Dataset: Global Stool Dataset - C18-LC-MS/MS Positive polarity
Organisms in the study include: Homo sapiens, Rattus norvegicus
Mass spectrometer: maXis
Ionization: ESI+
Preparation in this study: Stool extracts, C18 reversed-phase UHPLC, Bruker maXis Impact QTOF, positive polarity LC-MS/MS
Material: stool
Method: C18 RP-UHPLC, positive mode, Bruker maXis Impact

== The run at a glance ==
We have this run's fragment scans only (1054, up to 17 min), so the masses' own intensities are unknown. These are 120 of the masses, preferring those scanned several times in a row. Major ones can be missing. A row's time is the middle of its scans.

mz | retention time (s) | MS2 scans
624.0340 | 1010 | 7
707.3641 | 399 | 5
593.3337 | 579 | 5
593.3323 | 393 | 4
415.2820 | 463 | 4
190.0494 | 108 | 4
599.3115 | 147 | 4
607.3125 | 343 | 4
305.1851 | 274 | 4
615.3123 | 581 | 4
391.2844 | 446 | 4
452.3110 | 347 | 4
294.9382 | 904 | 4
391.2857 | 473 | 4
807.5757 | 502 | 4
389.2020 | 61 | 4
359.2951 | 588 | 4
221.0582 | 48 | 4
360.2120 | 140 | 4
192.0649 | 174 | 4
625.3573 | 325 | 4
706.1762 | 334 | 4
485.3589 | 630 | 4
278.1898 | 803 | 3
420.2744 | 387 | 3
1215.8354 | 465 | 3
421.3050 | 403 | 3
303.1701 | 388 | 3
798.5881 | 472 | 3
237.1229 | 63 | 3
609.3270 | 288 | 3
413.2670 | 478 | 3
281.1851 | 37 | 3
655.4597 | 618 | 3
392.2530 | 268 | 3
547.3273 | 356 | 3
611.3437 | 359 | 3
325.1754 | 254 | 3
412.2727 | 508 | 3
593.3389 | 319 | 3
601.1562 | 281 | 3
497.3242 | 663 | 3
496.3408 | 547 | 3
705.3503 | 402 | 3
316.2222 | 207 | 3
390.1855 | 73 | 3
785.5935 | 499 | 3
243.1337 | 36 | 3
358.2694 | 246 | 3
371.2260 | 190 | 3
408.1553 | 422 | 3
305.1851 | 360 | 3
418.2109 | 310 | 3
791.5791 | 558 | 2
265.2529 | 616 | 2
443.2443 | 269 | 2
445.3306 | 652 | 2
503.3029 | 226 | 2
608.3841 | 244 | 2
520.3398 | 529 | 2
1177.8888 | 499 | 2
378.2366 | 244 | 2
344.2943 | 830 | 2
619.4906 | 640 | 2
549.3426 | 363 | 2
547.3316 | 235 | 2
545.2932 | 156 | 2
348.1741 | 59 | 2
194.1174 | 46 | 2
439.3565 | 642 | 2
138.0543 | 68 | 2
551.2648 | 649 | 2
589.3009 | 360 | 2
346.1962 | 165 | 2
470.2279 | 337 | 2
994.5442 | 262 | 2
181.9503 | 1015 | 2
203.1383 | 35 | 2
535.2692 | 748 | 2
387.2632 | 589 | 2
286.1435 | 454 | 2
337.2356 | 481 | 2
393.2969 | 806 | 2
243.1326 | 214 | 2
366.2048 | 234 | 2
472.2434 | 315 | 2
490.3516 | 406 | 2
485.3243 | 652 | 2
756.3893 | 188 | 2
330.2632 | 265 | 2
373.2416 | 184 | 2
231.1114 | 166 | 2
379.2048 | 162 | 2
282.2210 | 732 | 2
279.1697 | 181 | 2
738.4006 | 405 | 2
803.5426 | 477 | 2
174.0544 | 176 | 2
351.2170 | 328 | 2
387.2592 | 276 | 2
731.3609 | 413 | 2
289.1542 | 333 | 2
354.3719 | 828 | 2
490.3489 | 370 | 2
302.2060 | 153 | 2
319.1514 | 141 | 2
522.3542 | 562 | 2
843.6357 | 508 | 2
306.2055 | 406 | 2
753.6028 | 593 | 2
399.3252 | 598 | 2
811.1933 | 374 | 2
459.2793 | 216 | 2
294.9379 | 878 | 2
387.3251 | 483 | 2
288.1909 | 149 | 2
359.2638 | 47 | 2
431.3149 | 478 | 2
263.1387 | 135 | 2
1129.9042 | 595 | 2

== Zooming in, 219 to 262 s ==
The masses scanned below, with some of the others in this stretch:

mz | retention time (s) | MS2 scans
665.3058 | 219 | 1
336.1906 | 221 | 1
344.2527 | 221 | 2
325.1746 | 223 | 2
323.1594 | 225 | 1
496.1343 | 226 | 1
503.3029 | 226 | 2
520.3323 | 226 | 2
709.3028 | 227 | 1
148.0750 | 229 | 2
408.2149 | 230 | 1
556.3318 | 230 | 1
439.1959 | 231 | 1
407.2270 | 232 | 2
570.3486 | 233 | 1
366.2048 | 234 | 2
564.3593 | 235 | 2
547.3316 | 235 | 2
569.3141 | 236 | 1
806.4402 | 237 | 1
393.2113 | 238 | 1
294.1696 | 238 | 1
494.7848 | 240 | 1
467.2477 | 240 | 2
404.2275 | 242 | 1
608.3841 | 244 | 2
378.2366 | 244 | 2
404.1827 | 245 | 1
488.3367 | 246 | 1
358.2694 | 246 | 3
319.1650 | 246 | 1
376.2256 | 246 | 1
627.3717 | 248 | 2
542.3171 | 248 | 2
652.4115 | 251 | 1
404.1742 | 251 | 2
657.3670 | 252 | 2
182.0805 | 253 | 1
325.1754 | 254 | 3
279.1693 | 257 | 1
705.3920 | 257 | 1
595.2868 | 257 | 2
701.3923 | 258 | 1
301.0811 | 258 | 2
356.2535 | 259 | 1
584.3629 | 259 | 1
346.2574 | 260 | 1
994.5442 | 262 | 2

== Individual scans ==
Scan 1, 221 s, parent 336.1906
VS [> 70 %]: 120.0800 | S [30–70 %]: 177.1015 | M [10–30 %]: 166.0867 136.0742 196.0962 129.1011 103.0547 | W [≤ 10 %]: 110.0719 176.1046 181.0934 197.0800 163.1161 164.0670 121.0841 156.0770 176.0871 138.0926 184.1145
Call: Ion formula probably C17H26N3O4+. Confidence 0.52.
Assigned peaks: 197.0800 C10H13O4+ loss of C7H13N3; 196.0962 C10H14NO3+ loss of C7H12N2O; 177.1015 C10H13N2O+ loss of C7H13NO3; 166.0867 C9H12NO2+ loss of C8H14N2O2; 164.0670 C4H10N3O4+ loss of C13H16; 156.0770 C6H10N3O2+ loss of C11H16O2; 129.1011 C6H13N2O+; 120.0800 C8H10N+; 103.0547 C8H7+
Structure candidates for C17H25N3O4 [M+H]+, most likely first: 12% Leu-Gly-Phe, CC(C)CC(N)C(=O)NCC(=O)NC(Cc1ccccc1)C(=O)O; 8% Phe-Gly-Leu, CC(C)CC(NC(=O)CNC(=O)C(N)Cc1ccccc1)C(=O)O; 5% Gly-Phe-Leu, CC(C)CC(NC(=O)C(Cc1ccccc1)NC(=O)CN)C(=O)O; 5% Gly-Leu-Phe, CC(C)CC(NC(=O)CN)C(=O)NC(Cc1ccccc1)C(=O)O; 4% Phe-Gly-Ile, CCC(C)C(NC(=O)CNC(=O)C(N)Cc1ccccc1)C(=O)O; 66% none of these

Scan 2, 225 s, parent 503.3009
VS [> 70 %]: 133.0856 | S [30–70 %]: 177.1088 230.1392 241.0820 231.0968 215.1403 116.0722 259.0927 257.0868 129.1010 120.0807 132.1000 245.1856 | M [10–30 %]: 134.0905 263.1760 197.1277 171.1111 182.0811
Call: Low-mass fragments fit 133.0856 C6H13O3+, 120.0807 C8H10N+. Possible markers: 133.0856 (polyethylene glycol unit), 120.0807 (phenylalanine immonium).

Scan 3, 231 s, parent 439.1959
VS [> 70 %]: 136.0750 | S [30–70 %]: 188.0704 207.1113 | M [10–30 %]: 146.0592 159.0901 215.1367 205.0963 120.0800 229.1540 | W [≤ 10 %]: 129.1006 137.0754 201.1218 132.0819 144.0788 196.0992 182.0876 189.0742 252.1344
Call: Likely formula C23H26N4O5 ([M+H]+, ion C23H27N4O5+). Confidence 0.95.
Assigned peaks: 252.1344 C12H18N3O3+ loss of C11H9NO2; 229.1540 C11H21N2O3+; 207.1113 C11H15N2O2+; 205.0963 C11H13N2O2+; 201.1218 C9H17N2O3+; 188.0704 C11H10NO2+; 146.0592 C9H8NO+; 136.0750 C8H10NO+; 120.0800 C8H10N+
Structure candidates for C23H26N4O5 [M+H]+, most likely first: 44% CC(N)C(=O)NC(Cc1ccc(O)cc1)C(=O)NC(Cc1c[nH]c2ccccc12)C(=O)O; 56% none of these

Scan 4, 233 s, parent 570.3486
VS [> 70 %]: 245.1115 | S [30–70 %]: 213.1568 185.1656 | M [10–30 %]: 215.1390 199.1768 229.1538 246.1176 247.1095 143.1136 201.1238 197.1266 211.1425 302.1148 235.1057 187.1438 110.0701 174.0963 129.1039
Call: Low-mass fragments fit 110.0701 C5H8N3+.

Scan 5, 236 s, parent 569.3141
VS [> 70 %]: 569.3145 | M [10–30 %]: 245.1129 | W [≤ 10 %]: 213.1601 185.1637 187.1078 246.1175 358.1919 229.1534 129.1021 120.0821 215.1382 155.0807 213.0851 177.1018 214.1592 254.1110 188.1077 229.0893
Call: [M+Na]+ of C24H50O13, probably dodecaethylene glycol, OCCOCCOCCOCCOCCOCCOCCOCCOCCOCCOCCOCCO. This ion alone may not settle the call. Confidence 0.74.

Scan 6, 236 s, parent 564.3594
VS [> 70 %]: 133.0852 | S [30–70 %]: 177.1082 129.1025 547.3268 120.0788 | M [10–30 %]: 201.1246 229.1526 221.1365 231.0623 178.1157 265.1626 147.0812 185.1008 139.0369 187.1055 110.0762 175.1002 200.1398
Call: Appears at about the same time as scan 5, and together they fit one molecule, C24H50O13, as [M+Na]+ there and [M+NH4]+ here. The ion is then C24H54NO13+.

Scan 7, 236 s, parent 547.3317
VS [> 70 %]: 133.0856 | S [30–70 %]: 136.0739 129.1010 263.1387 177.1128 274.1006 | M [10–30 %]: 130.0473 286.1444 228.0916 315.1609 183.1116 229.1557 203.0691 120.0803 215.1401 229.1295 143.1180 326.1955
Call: Comes out with scan 5, and the two masses fit one molecule, C24H50O13, as [M+Na]+ there and [M+H]+ here. From this scan alone: Low-mass fragments fit 143.1180 C7H15N2O+, 133.0856 C6H13O3+, 120.0803 C8H10N+. Possible markers: 133.0856 (polyethylene glycol unit), 120.0803 (phenylalanine immonium).

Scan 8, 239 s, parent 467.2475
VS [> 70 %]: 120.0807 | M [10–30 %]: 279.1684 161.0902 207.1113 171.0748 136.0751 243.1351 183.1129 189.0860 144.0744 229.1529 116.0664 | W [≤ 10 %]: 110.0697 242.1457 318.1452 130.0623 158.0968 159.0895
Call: Likely formula C22H34N4O7 ([M+H]+, ion C22H35N4O7+). A better scan would help confirm this. Confidence 0.74.
Assigned peaks: 279.1684 C15H23N2O3+ loss of C7H12N2O4; 243.1351 C14H17N3O+•; 229.1529 C11H21N2O3+; 207.1113 C11H15N2O2+; 189.0860 C7H13N2O4+; 183.1129 C9H15N2O2+; 158.0968 C11H12N+; 136.0751 C8H10NO+; 120.0807 C8H10N+

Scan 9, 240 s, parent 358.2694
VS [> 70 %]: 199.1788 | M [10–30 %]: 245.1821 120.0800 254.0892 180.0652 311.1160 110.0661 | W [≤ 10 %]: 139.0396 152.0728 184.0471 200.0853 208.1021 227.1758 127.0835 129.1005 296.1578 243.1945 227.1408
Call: Likely formula C18H35N3O4 ([M+H]+, ion C18H36N3O4+). Confidence 0.77.
Assigned peaks: 243.1945 C14H27O3+ loss of C4H9N3O; 227.1758 C12H23N2O2+ loss of C6H13NO2; 199.1788 C11H23N2O+ loss of C7H13NO3; 180.0652 C9H10NO3+; 120.0800 C8H10N+

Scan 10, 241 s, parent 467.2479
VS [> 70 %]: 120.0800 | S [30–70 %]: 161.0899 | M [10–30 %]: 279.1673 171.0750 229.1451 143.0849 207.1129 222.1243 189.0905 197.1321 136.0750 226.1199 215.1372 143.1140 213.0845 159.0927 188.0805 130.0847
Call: Likely formula C22H34N4O7 ([M+H]+, ion C22H35N4O7+). Confidence 0.83. Likely class: Polypeptides. A better scan would help confirm this.
Assigned peaks: 222.1243 C13H18O3+•; 215.1372 C10H19N2O3+; 207.1129 C11H15N2O2+; 197.1321 C15H17+; 189.0905 C12H13O2+; 188.0805 C10H10N3O+; 171.0750 C7H11N2O3+; 143.0849 C11H11+; 136.0750 C8H10NO+; 120.0800 C8H10N+

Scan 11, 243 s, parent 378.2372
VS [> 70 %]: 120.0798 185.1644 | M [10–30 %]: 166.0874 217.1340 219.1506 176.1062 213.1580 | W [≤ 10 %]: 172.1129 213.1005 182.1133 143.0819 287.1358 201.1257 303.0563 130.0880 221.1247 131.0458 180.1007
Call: Tentatively Val-Leu-Phe, CC(C)CC(NC(=O)C(N)C(C)C)C(=O)NC(Cc1ccccc1)C(=O)O or a related isomer (C20H31N3O4, [M+H]+). Confidence 0.50.
Assigned peaks: 217.1340 C13H17N2O+ loss of C7H15NO3; 213.1580 C11H21N2O2+ loss of C9H11NO2; 185.1644 C10H21N2O+ loss of C10H11NO3; 182.1133 C5H16N3O4+ loss of C15H16; 180.1007 C10H14NO2+ loss of C10H18N2O2; 176.1062 C11H14NO+; 143.0819 C6H11N2O2+; 120.0798 C8H10N+
Structure candidates for C20H31N3O4 [M+H]+, most likely first: 21% Val-Leu-Phe, CC(C)CC(NC(=O)C(N)C(C)C)C(=O)NC(Cc1ccccc1)C(=O)O; 18% Val-Ile-Phe, CCC(C)C(NC(=O)C(N)C(C)C)C(=O)NC(Cc1ccccc1)C(=O)O; 7% Leu-Val-Phe, CC(C)CC(N)C(=O)NC(C(=O)NC(Cc1ccccc1)C(=O)O)C(C)C; 7% Ile-Val-Phe, CCC(C)C(N)C(=O)NC(C(=O)NC(Cc1ccccc1)C(=O)O)C(C)C; 47% none of these

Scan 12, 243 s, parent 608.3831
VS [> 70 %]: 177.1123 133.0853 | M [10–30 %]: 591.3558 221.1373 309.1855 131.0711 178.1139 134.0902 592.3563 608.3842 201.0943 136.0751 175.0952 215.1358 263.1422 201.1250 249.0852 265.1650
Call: C26H54O14, seen as [M+NH4]+; assigned to HO-PEG13-OH, OCCOCCOCCOCCOCCOCCOCCOCCOCCOCCOCCOCCOCCO. Confidence 0.99.
Assigned peaks: 608.3842 precursor; 591.3558 C26H55O14+ loss of NH3; 309.1855 C21H25O2+; 265.1650 C12H25O6+ (piece *CCOCCOCCOCCOCCOCCO); 263.1422 C19H19O+; 221.1373 C10H21O5+ (piece *CCOCCOCCOCCOCCO); 177.1123 C8H17O4+ (piece *CCOCCOCCOCCO); 175.0952 C8H15O4+; 133.0853 C6H13O3+ (piece *CCOCCOCCO)
Structure candidates for C26H54O14 [M+NH4]+, most likely first: 99% HO-PEG13-OH, OCCOCCOCCOCCOCCOCCOCCOCCOCCOCCOCCOCCOCCO; 1% none of these

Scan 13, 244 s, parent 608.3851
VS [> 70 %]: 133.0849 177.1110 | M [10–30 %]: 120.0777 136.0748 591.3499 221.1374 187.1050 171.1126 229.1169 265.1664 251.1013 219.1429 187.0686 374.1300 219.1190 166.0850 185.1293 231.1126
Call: Composition C26H58NO14+; not identified further. A better scan would help confirm this.

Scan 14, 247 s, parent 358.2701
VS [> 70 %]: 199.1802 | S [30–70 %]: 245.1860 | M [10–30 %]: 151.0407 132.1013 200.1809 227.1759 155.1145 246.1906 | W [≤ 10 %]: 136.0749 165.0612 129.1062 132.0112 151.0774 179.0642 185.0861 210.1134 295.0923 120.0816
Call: Likely formula C18H35N3O4 ([M+H]+, ion C18H36N3O4+). Confidence 0.76.
Assigned peaks: 245.1860 C12H25N2O3+ loss of C6H11NO; 227.1759 C12H23N2O2+ loss of C6H13NO2; 199.1802 C11H23N2O+ loss of C7H13NO3; 136.0749 C8H10NO+; 132.1013 C6H14NO2+
Structure candidates for C18H35N3O4 [M+H]+, most likely first: 23% Leu-leu-leu, CC(C)CC(N)C(=O)NC(CC(C)C)C(=O)NC(CC(C)C)C(=O)O; 16% Leu-Ile-Ile, CCC(C)C(NC(=O)C(NC(=O)C(N)CC(C)C)C(C)CC)C(=O)O; 10% Ile-Ile-Ile, CCC(C)C(N)C(=O)NC(C(=O)NC(C(=O)O)C(C)CC)C(C)CC; 8% Leu-Leu-Ile, CCC(C)C(NC(=O)C(CC(C)C)NC(=O)C(N)CC(C)C)C(=O)O; 4% Ile-Leu-Leu, CCC(C)C(N)C(=O)NC(CC(C)C)C(=O)NC(CC(C)C)C(=O)O; 39% none of these

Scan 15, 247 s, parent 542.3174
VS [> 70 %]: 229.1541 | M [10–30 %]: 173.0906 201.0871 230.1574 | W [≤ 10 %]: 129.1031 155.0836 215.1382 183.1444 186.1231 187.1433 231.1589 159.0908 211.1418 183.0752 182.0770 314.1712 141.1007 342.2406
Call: Likely formula C25H43N5O8 ([M+H]+, ion C25H44N5O8+). Confidence 0.90. Likely class: Polypeptides.
Assigned peaks: 342.2406 C22H32NO2+; 229.1541 C11H21N2O3+; 215.1382 C10H19N2O3+; 201.0871 C8H13N2O4+; 187.1433 C9H19N2O2+; 186.1231 C8H16N3O2+; 183.0752 C8H11N2O3+; 182.0770 C4H12N3O5+; 159.0908 C10H11N2+

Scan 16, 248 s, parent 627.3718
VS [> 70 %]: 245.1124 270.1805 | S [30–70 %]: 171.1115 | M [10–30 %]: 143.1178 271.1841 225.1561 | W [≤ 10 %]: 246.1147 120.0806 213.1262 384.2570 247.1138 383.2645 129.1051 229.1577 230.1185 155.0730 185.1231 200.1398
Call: Low-mass fragments fit 143.1178 C7H15N2O+, 120.0806 C8H10N+.

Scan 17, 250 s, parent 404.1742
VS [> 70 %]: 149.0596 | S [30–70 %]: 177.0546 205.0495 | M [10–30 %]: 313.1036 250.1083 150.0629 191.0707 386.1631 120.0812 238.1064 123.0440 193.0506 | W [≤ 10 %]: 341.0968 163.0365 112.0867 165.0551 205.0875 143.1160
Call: Losses from the precursor: H2O to 386.1631. Low-mass fragments fit 123.0440 C7H7O2+, 120.0812 C8H10N+.

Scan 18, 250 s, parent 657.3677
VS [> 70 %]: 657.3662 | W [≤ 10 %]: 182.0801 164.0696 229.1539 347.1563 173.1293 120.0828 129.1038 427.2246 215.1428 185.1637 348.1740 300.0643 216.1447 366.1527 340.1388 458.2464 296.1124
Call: Unassigned.

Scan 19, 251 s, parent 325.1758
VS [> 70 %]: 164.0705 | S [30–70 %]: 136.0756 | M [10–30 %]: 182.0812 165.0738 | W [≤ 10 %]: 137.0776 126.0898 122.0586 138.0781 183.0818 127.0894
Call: Ion formula probably C16H25N2O5+. This spectrum alone may not be enough to confirm it. Confidence 0.70.
Assigned peaks: 182.0812 C9H12NO3+ loss of C7H13NO2; 164.0705 C9H10NO2+ loss of C7H15NO3; 136.0756 C8H10NO+ loss of C8H15NO4

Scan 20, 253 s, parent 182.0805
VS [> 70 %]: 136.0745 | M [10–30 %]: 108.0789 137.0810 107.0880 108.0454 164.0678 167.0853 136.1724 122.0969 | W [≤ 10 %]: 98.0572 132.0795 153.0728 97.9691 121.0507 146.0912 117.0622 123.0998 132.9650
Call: Composition C9H12NO3+; not identified further. Confidence 0.99.
Assigned peaks: 136.0745 C8H10NO+ loss of CH2O2

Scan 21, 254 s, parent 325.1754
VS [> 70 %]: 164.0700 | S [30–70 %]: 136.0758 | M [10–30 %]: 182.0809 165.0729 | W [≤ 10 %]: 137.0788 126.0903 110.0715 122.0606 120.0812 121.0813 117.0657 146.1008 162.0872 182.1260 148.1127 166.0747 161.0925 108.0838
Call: Ion formula probably C16H25N2O5+. This spectrum alone may not be enough to confirm it. Confidence 0.69.
Assigned peaks: 182.0809 C9H12NO3+ loss of C7H13NO2; 164.0700 C9H10NO2+ loss of C7H15NO3; 136.0758 C8H10NO+ loss of C8H15NO4; 126.0903 C7H12NO+ loss of C9H13NO4

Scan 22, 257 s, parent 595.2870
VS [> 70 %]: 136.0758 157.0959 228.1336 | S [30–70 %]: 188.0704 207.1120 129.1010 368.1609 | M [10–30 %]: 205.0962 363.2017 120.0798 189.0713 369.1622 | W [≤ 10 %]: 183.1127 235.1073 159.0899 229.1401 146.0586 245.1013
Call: Likely formula C30H38N6O7 ([M+H]+, ion C30H39N6O7+). Confidence 0.97. Likely class: Polypeptides.
Assigned peaks: 363.2017 C18H27N4O4+; 235.1073 C12H15N2O3+; 229.1401 C8H17N6O2+; 228.1336 C10H18N3O3+; 207.1120 C11H15N2O2+; 205.0962 C11H13N2O2+; 188.0704 C11H10NO2+; 183.1127 C9H15N2O2+; 157.0959 C7H13N2O2+; 136.0758 C8H10NO+; 129.1010 C6H13N2O+; 120.0798 C8H10N+

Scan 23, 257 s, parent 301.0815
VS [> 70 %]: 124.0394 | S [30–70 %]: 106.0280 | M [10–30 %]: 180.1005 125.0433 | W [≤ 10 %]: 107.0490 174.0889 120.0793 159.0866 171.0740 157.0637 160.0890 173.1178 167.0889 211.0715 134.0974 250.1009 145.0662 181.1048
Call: Ion formula probably C15H13N2O5+. Confidence 0.54.
Assigned peaks: 157.0637 C11H9O+ loss of C4H4N2O4; 124.0394 C6H6NO2+ loss of C9H7NO3; 107.0490 C7H7O+ loss of C8H6N2O4; 106.0280 C6H4NO+ loss of C9H9NO4

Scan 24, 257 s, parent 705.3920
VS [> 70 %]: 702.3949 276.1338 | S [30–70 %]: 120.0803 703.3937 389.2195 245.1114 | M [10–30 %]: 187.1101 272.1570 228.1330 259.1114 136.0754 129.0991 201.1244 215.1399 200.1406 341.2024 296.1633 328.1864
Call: Low-mass fragments fit 136.0754 C8H10NO+, 120.0803 C8H10N+. Possible markers: 136.0754 (tyrosine immonium), 120.0803 (phenylalanine immonium).

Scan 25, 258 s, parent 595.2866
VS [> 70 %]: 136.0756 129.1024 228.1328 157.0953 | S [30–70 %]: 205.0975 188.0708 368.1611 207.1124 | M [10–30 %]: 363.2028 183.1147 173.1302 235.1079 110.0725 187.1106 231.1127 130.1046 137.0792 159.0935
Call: Likely formula C30H38N6O7 ([M+H]+, ion C30H39N6O7+). Confidence 0.94. Likely class: Polypeptides.
Assigned peaks: 235.1079 C12H15N2O3+; 231.1127 C13H15N2O2+; 228.1328 C10H18N3O3+; 207.1124 C11H15N2O2+; 205.0975 C11H13N2O2+; 188.0708 C11H10NO2+; 187.1106 C13H15O+; 136.0756 C8H10NO+; 129.1024 C6H13N2O+

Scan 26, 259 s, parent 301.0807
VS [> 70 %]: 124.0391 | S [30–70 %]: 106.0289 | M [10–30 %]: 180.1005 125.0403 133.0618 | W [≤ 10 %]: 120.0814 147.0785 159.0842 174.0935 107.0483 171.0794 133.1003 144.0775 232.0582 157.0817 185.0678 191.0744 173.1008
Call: Low-mass fragments fit 124.0391 C6H6NO2+.

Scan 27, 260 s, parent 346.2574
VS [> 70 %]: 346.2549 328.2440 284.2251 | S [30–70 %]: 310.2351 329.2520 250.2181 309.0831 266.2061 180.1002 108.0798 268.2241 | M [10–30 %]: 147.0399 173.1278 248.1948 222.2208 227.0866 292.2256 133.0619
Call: Losses from the precursor: 2 H2O to 310.2351, 3 H2O to 292.2256. Low-mass fragments fit 108.0798 C7H10N+.

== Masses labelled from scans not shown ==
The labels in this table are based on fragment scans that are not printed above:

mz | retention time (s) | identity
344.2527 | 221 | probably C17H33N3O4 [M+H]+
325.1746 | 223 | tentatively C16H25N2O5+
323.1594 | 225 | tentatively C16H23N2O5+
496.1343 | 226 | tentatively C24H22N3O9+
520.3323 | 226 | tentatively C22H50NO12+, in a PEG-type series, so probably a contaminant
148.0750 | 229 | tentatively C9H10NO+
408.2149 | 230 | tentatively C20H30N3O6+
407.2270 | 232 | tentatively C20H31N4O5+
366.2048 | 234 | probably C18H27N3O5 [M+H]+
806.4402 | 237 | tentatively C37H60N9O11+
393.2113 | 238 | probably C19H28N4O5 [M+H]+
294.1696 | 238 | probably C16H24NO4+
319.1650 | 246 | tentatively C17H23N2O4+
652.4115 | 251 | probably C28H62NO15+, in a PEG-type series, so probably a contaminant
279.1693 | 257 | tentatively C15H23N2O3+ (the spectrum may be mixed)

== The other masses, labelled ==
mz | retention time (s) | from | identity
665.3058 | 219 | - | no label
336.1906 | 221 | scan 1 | tentatively C17H26N3O4+
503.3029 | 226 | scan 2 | no label
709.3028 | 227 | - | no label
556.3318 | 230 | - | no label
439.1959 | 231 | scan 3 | probably C23H26N4O5 [M+H]+
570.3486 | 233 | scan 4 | no label
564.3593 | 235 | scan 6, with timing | probably [M+NH4]+ of the molecule that gives 569.3141 (likely dodecaethylene glycol), usually a lab contaminant
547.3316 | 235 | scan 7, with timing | probably [M+H]+ of the molecule that gives 569.3141 (likely dodecaethylene glycol), usually a lab contaminant
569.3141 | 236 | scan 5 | likely dodecaethylene glycol, C24H50O13 [M+Na]+, usually a lab contaminant
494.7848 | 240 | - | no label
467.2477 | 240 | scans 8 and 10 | probably C22H34N4O7 [M+H]+
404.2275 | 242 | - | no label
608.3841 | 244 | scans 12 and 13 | HO-PEG13-OH, C26H54O14 [M+NH4]+, usually a lab contaminant
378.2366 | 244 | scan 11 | tentatively Val-Leu-Phe or an isomer, C20H31N3O4 [M+H]+
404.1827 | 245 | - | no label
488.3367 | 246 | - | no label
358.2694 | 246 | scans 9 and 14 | probably C18H35N3O4 [M+H]+
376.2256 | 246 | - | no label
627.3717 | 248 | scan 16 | no label
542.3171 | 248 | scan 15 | probably C25H43N5O8 [M+H]+
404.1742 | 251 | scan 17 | no label
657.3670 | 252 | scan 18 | no label
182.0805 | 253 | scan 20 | C9H12NO3+
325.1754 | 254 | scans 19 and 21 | tentatively C16H25N2O5+
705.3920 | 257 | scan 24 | no label
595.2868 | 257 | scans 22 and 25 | probably C30H38N6O7 [M+H]+
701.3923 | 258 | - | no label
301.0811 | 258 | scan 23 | tentatively C15H13N2O5+
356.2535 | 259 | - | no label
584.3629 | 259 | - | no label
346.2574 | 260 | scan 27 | no label
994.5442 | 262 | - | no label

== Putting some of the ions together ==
- At 236 s, 3 masses probably come from one molecule, likely dodecaethylene glycol (C24H50O13), usually a lab contaminant: 569.3141 [M+Na]+, 547.3316 [M+H]+ and 564.3593 [M+NH4]+.